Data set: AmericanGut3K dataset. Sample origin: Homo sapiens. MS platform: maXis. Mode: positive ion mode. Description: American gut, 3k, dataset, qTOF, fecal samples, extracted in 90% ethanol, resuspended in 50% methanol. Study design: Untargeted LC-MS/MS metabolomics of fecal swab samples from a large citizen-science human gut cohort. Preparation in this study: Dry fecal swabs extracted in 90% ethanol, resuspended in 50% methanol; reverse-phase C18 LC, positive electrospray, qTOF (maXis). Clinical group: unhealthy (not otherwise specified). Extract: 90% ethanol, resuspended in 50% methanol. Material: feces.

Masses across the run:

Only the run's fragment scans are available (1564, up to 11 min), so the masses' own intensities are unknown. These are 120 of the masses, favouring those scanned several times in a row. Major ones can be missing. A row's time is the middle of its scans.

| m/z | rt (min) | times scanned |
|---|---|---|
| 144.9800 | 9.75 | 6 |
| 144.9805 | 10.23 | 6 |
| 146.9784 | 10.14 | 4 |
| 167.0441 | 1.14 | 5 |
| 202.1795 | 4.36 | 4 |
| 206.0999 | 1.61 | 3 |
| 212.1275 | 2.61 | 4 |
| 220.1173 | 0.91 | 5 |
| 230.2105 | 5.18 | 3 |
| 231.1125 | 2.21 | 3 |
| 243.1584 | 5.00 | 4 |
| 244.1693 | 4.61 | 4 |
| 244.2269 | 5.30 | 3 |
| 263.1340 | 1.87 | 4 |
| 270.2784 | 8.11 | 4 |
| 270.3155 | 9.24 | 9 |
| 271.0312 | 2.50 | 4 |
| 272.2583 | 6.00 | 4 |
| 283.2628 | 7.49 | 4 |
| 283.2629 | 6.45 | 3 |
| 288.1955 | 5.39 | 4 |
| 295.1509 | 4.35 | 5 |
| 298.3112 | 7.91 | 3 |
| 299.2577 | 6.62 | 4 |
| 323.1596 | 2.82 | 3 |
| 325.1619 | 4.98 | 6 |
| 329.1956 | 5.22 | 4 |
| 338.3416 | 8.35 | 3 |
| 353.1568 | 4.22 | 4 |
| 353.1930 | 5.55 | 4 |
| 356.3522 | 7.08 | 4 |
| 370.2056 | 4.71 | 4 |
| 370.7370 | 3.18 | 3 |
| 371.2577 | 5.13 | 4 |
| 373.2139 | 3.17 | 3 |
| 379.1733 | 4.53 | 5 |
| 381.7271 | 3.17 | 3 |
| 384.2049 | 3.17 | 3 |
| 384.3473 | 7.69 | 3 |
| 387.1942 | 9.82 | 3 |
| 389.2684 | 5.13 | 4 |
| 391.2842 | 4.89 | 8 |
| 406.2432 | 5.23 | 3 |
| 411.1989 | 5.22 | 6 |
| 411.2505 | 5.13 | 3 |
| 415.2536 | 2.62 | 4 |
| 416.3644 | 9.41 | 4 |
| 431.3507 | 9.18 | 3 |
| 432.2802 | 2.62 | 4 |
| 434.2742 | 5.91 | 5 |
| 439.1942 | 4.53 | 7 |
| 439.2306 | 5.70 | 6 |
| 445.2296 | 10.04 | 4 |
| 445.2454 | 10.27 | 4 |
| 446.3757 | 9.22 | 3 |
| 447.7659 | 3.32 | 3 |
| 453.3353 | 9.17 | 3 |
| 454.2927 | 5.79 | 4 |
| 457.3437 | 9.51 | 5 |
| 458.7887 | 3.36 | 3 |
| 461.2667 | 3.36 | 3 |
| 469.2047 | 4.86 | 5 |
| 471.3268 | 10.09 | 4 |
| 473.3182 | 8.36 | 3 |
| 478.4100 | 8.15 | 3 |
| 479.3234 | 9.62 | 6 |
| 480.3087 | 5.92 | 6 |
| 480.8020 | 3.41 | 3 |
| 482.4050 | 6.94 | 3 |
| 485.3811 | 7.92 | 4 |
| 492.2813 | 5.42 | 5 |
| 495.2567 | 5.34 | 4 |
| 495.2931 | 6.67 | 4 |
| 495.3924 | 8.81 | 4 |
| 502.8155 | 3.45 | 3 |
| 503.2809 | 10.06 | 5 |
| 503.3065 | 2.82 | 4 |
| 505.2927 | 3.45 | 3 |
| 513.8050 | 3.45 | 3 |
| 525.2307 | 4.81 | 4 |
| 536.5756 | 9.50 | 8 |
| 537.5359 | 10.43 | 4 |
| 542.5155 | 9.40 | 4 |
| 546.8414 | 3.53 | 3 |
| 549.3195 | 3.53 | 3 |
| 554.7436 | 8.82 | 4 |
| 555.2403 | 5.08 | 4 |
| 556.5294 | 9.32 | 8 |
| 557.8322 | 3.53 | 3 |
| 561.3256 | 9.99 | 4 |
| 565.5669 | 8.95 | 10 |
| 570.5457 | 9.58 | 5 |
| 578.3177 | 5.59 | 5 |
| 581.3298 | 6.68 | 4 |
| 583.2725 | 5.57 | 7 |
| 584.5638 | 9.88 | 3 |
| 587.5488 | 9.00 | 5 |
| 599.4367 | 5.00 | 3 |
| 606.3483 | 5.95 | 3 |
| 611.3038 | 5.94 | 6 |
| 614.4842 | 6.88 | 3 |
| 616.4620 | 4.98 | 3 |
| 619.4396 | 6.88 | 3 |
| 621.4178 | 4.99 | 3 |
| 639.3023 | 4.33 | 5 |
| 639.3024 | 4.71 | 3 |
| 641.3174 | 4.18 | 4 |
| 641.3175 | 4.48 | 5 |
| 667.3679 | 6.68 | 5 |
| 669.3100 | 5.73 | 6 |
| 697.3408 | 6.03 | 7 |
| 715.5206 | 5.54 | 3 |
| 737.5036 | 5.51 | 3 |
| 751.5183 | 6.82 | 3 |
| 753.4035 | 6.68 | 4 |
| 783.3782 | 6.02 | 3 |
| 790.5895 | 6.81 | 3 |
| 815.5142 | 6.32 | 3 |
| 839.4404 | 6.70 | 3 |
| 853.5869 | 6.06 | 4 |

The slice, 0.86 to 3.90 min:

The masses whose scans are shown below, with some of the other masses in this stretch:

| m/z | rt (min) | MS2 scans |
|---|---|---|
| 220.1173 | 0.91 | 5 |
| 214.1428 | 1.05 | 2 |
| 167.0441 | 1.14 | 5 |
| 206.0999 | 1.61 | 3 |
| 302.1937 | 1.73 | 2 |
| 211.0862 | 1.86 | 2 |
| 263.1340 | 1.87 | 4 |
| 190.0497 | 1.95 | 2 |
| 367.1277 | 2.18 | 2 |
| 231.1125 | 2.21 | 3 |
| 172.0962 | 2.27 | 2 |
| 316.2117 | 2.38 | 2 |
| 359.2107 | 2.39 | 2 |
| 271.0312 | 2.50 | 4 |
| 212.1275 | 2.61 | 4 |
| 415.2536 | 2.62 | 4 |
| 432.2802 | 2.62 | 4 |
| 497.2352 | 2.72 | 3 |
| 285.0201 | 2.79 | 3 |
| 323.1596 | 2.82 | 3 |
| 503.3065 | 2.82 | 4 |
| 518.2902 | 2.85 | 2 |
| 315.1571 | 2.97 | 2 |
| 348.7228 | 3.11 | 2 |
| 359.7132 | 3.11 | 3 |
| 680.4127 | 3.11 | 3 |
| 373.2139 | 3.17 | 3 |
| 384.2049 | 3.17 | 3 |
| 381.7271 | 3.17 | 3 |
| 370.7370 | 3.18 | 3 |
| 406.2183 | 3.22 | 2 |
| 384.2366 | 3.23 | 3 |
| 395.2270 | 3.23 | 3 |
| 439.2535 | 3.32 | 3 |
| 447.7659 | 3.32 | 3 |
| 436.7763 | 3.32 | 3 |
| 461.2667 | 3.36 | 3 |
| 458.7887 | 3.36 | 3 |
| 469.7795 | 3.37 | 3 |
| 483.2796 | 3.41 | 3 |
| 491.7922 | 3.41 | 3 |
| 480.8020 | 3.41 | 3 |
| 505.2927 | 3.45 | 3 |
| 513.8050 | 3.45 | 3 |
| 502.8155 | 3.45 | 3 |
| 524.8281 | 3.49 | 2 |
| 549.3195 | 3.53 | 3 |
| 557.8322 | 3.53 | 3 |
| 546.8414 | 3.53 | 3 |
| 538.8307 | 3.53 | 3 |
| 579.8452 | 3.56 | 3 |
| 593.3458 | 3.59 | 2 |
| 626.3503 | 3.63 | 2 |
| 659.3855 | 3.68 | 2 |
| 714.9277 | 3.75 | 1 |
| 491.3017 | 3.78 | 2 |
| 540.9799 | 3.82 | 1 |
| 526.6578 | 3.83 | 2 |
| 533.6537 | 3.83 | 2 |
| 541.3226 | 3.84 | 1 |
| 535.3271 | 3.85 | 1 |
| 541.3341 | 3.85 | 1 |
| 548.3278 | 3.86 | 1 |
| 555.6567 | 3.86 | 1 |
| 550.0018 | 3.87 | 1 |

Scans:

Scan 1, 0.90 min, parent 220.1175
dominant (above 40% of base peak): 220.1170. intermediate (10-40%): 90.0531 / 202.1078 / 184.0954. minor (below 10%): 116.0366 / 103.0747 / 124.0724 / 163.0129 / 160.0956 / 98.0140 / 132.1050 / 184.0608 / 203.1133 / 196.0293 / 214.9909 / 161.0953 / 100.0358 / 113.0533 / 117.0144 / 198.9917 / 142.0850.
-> Ion formula C9H18NO5+; adduct and structure open. This scan alone may not settle the call.

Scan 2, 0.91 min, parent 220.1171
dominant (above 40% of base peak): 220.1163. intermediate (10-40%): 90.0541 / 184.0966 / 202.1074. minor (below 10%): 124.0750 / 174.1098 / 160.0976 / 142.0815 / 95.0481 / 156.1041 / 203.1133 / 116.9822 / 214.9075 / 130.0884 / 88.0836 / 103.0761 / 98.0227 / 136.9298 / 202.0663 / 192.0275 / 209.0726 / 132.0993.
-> Likely pantothenic acid, CC(C)(CO)C(O)C(=O)NCCC(=O)O (C9H17NO5, [M+H]+).
Candidates for C9H17NO5 [M+H]+, with the chance of each: pantothenic acid, CC(C)(CO)C(O)C(=O)NCCC(=O)O, p=82% | none of these, p=18%

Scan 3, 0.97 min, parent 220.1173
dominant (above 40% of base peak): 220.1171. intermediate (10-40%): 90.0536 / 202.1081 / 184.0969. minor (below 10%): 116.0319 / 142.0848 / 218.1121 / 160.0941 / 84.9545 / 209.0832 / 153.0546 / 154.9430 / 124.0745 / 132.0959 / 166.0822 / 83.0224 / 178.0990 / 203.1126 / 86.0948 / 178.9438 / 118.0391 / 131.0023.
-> Ion formula C9H18NO5+; adduct and structure open. This scan alone may not settle the call.

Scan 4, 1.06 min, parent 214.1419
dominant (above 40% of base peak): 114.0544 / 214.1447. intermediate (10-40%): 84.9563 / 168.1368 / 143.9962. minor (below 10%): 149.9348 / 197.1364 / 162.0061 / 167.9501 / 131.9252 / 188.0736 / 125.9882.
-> Losses from the precursor: CH2O2 to 168.1368. By mass alone: 114.0544 C5H8NO2+.

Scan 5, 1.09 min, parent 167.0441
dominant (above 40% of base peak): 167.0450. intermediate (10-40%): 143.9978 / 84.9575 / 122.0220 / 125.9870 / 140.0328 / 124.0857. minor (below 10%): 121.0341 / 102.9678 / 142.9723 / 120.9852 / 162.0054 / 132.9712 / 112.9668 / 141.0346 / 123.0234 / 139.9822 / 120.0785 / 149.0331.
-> Ion formula C7H7N2O3+; adduct and structure open. This scan alone may not settle the call. Much of the strong signal is not assigned to this ion.

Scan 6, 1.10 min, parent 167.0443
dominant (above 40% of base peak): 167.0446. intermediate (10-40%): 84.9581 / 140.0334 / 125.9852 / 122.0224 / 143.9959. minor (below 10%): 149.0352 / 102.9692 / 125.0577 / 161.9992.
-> Likely formula C7H6N2O3 ([M+H]+, ion C7H7N2O3+).

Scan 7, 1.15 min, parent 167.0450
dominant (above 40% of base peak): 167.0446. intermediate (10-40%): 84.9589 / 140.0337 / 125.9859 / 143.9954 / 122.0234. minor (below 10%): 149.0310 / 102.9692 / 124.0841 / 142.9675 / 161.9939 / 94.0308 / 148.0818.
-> Best ion formula, uncertain: C7H7N2O3+. This scan alone may not settle the call.

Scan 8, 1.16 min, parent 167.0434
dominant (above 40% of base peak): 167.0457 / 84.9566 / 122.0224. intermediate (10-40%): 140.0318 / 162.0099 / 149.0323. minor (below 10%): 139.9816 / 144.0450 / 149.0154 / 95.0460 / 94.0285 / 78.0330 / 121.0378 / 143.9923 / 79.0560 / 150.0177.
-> Losses from the precursor: H2O to 149.0323, HCN to 140.0318, CH3NO to 122.0224, CH2O2 to 121.0378. By mass alone: 78.0330 C5H4N+.

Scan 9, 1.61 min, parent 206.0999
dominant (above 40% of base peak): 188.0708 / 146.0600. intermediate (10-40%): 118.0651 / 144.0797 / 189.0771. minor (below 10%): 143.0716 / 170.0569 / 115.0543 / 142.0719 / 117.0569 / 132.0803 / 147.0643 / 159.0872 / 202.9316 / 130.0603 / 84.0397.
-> Likely Tryptophan, NC(Cc1c[nH]c2ccccc12)C(=O)O (C11H12N2O2, [M+H]+). What was isolated is the M+1 isotope of that ion.

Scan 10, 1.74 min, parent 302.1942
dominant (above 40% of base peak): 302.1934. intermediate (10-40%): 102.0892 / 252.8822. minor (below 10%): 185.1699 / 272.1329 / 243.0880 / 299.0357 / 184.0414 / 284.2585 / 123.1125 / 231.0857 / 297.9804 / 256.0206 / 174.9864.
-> Best ion formula, uncertain: C15H28NO5+. This scan alone may not settle the call.

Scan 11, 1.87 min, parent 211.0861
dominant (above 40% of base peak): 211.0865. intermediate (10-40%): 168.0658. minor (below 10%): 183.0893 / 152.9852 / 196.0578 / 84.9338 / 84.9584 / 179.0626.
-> Best ion formula, uncertain: C13H11N2O+.

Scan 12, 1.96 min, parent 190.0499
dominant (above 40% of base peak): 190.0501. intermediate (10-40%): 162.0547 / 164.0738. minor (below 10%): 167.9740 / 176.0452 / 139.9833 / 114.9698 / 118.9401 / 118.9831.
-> Tentatively Kynurenic acid, O=C(O)c1cc(=O)c2ccccc2[nH]1 (C10H7NO3, [M+H]+).

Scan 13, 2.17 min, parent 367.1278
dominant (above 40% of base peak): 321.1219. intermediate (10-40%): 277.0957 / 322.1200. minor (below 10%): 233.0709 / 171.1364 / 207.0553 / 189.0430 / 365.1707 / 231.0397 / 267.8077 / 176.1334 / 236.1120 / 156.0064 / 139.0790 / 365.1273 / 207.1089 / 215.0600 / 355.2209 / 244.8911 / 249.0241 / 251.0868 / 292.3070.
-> Likely formula C20H18N2O5 ([M+H]+, ion C20H19N2O5+). This scan alone may not settle the call.

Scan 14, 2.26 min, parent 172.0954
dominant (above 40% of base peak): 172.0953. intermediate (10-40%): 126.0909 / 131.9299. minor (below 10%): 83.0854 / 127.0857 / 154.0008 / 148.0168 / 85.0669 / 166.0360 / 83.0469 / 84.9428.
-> Losses from the precursor: CH2O2 to 126.0909. By mass alone: 83.0854 C6H11+.

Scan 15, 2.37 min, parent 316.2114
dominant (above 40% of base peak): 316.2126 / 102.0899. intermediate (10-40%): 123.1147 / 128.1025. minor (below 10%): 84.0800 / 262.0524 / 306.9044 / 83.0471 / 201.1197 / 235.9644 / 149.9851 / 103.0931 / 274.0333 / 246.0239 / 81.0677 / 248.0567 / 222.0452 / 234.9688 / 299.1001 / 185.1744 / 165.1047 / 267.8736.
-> Ion formula C16H30NO5+; adduct and structure open. This scan alone may not settle the call.

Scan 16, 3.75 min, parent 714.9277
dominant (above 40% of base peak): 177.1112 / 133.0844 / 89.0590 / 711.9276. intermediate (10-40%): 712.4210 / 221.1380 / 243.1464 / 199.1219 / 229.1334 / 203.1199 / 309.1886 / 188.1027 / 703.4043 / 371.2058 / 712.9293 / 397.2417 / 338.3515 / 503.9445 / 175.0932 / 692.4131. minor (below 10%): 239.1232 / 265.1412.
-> By mass alone: 89.0590 C4H9O2+. Often a marker: 89.0590 (polyethylene glycol unit); isomers are possible.

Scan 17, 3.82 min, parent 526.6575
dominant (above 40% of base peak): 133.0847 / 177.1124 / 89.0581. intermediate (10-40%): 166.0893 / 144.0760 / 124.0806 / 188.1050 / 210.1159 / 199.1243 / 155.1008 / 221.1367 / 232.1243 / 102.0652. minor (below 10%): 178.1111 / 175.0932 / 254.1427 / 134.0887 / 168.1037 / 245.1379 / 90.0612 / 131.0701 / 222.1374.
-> By mass alone: 144.0760 C5H10N3O2+, 102.0652 C3H8N3O+.

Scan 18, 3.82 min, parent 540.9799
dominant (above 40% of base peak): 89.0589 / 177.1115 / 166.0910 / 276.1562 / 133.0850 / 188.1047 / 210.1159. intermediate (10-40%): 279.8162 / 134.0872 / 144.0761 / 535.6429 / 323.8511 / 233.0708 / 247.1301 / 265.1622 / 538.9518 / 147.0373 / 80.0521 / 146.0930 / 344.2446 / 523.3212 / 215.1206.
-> By mass alone: 144.0761 C5H10N3O2+, 89.0589 C4H9O2+. Often a marker: 89.0589 (polyethylene glycol unit); isomers are possible.

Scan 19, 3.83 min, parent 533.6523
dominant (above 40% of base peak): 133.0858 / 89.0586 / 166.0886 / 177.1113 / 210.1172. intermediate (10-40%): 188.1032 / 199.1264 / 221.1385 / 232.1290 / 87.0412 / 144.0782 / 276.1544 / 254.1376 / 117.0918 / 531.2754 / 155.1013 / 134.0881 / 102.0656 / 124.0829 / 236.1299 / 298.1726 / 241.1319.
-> By mass alone: 117.0918 C6H13O2+, 102.0656 C3H8N3O+, 89.0586 C4H9O2+. Often a marker: 89.0586 (polyethylene glycol unit); isomers are possible.

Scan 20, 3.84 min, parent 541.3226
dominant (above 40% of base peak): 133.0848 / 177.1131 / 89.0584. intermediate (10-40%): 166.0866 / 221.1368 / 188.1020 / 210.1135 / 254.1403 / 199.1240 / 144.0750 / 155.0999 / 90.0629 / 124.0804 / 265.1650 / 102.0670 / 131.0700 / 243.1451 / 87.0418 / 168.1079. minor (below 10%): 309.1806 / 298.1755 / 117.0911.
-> Ion formula C25H49O12+; adduct and structure open. This scan alone may not settle the call.

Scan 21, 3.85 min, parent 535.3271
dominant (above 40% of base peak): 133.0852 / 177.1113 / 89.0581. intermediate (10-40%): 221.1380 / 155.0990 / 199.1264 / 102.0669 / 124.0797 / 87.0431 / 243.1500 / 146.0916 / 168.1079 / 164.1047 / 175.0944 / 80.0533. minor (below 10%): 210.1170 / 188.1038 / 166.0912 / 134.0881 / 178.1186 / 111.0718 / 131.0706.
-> Best ion formula, uncertain: C30H47O8+. This scan alone may not settle the call.

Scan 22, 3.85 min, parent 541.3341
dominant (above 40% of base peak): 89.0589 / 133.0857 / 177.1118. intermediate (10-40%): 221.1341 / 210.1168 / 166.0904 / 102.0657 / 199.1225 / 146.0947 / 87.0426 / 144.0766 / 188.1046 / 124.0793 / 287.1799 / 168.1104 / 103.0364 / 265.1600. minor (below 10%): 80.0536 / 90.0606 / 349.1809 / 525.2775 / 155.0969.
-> By mass alone: 102.0657 C3H8N3O+, 89.0589 C4H9O2+. Often a marker: 89.0589 (polyethylene glycol unit); isomers are possible.

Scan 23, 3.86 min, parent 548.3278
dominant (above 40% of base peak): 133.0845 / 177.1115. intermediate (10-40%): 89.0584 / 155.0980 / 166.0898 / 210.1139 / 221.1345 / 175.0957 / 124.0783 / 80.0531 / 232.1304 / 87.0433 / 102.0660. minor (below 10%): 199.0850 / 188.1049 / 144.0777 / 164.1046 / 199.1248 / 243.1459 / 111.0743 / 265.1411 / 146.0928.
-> Best ion formula, uncertain: C23H50NO13+. This scan alone may not settle the call.

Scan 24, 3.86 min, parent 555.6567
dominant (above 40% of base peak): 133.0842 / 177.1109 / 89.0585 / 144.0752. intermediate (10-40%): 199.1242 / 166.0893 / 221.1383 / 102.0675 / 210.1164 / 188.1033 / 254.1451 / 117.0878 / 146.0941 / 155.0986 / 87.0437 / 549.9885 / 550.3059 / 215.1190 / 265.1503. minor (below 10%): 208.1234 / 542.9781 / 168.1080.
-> By mass alone: 87.0437 C4H7O2+.

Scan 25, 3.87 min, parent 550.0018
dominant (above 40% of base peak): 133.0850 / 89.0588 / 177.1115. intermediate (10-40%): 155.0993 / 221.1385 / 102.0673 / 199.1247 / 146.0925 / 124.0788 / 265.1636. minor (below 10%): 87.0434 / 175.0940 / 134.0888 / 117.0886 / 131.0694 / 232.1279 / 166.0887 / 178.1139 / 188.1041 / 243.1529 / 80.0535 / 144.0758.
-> By mass alone: 144.0758 C5H10N3O2+, 89.0588 C4H9O2+, 87.0434 C4H7O2+. Often a marker: 89.0588 (polyethylene glycol unit); isomers are possible.

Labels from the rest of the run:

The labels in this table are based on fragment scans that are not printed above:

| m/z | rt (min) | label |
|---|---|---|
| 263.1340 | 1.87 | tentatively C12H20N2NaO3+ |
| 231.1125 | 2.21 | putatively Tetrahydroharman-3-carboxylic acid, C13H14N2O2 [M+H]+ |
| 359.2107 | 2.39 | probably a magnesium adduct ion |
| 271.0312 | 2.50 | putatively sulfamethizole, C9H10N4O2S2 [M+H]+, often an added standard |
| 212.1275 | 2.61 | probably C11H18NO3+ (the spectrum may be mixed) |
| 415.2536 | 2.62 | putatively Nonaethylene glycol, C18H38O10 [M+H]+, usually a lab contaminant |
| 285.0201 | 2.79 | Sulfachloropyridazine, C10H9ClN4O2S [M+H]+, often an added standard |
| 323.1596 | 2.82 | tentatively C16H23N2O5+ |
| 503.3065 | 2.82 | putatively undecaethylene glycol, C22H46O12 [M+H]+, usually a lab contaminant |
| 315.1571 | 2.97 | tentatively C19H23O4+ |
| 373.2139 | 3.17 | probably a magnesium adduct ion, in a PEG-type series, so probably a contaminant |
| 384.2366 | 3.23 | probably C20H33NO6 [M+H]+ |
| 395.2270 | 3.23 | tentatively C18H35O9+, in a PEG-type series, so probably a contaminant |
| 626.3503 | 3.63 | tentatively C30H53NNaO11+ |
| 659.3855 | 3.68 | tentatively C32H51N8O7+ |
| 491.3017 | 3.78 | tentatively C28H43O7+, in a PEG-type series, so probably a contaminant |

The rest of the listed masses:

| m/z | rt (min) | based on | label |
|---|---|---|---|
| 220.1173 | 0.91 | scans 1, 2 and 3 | likely pantothenic acid, C9H17NO5 [M+H]+ |
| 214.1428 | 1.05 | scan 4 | unknown |
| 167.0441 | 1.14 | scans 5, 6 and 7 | probably C7H6N2O3 [M+H]+ |
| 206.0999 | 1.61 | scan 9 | perhaps an isotope peak of C11H13N2O2+ |
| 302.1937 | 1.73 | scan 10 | tentatively C15H28NO5+ |
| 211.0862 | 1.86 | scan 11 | tentatively C13H11N2O+ |
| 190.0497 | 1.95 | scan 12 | tentatively Kynurenic acid, C10H7NO3 [M+H]+ |
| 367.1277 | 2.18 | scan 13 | probably C20H18N2O5 [M+H]+ |
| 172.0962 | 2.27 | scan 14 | unknown |
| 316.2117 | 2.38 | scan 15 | probably C16H30NO5+ |
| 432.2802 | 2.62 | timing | probably [M+NH4]+ of the molecule that gives 415.2536 (putatively Nonaethylene glycol), usually a lab contaminant |
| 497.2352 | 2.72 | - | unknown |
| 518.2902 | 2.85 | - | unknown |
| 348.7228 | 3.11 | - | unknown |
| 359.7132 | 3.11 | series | likely a PEG-type polymer or detergent, in a series with steps of C2H4O |
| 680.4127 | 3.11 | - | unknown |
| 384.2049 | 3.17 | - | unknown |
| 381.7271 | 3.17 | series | likely a PEG-type polymer or detergent, in a series with steps of C2H4O |
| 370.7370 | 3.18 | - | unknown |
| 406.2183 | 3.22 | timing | probably [M+Na]+ of the molecule that gives 384.2366 (C20H33NO6) |
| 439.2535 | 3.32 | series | likely a PEG-type polymer or detergent, in a series with steps of C2H4O |
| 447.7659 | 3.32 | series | likely a PEG-type polymer or detergent, in a series with steps of C2H4O |
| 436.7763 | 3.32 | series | likely a PEG-type polymer or detergent, in a series with steps of C2H4O |
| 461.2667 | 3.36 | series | likely a PEG-type polymer or detergent, in a series with steps of C2H4O |
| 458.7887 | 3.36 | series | likely a PEG-type polymer or detergent, in a series with steps of C2H4O |
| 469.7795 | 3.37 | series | likely a PEG-type polymer or detergent, in a series with steps of C2H4O |
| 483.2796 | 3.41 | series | likely a PEG-type polymer or detergent, in a series with steps of C2H4O |
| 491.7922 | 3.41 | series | likely a PEG-type polymer or detergent, in a series with steps of C2H4O |
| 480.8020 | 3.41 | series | likely a PEG-type polymer or detergent, in a series with steps of C2H4O |
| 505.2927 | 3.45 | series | likely a PEG-type polymer or detergent, in a series with steps of C2H4O |
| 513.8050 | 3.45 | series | likely a PEG-type polymer or detergent, in a series with steps of C2H4O |
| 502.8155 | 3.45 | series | likely a PEG-type polymer or detergent, in a series with steps of C2H4O |
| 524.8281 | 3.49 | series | likely a PEG-type polymer or detergent, in a series with steps of C2H4O |
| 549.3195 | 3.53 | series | likely a PEG-type polymer or detergent, in a series with steps of C2H4O |
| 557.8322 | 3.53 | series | likely a PEG-type polymer or detergent, in a series with steps of C2H4O |
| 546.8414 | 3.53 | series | likely a PEG-type polymer or detergent, in a series with steps of C2H4O |
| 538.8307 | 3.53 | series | likely a PEG-type polymer or detergent, in a series with steps of C2H4O |
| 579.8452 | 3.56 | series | likely a PEG-type polymer or detergent, in a series with steps of C2H4O |
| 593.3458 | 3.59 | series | likely a PEG-type polymer or detergent, in a series with steps of C2H4O |
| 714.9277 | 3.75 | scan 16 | unknown |
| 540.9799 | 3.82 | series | likely a PEG-type polymer or detergent, in a series with steps of C2H4O |
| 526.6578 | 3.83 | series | likely a PEG-type polymer or detergent, in a series with steps of C2H4O |
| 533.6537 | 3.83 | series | likely a PEG-type polymer or detergent, in a series with steps of C2H4O |
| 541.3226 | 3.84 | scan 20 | probably C25H49O12+ |
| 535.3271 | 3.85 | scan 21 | tentatively C30H47O8+, in a PEG-type series, so probably a contaminant |
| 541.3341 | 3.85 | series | likely a PEG-type polymer or detergent, in a series with steps of C2H4O |
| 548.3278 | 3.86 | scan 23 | tentatively C23H50NO13+, in a PEG-type series, so probably a contaminant |
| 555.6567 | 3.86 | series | likely a PEG-type polymer or detergent, in a series with steps of C2H4O |
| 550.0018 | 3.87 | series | likely a PEG-type polymer or detergent, in a series with steps of C2H4O |

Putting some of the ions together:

- At 2.62 min, 2 masses probably come from one molecule, putatively Nonaethylene glycol (C18H38O10), usually a lab contaminant: 415.2536 [M+H]+ and 432.2802 [M+NH4]+.
- At 3.23 min, 2 masses probably come from one molecule, C20H33NO6: 384.2366 [M+H]+ and 406.2183 [M+Na]+.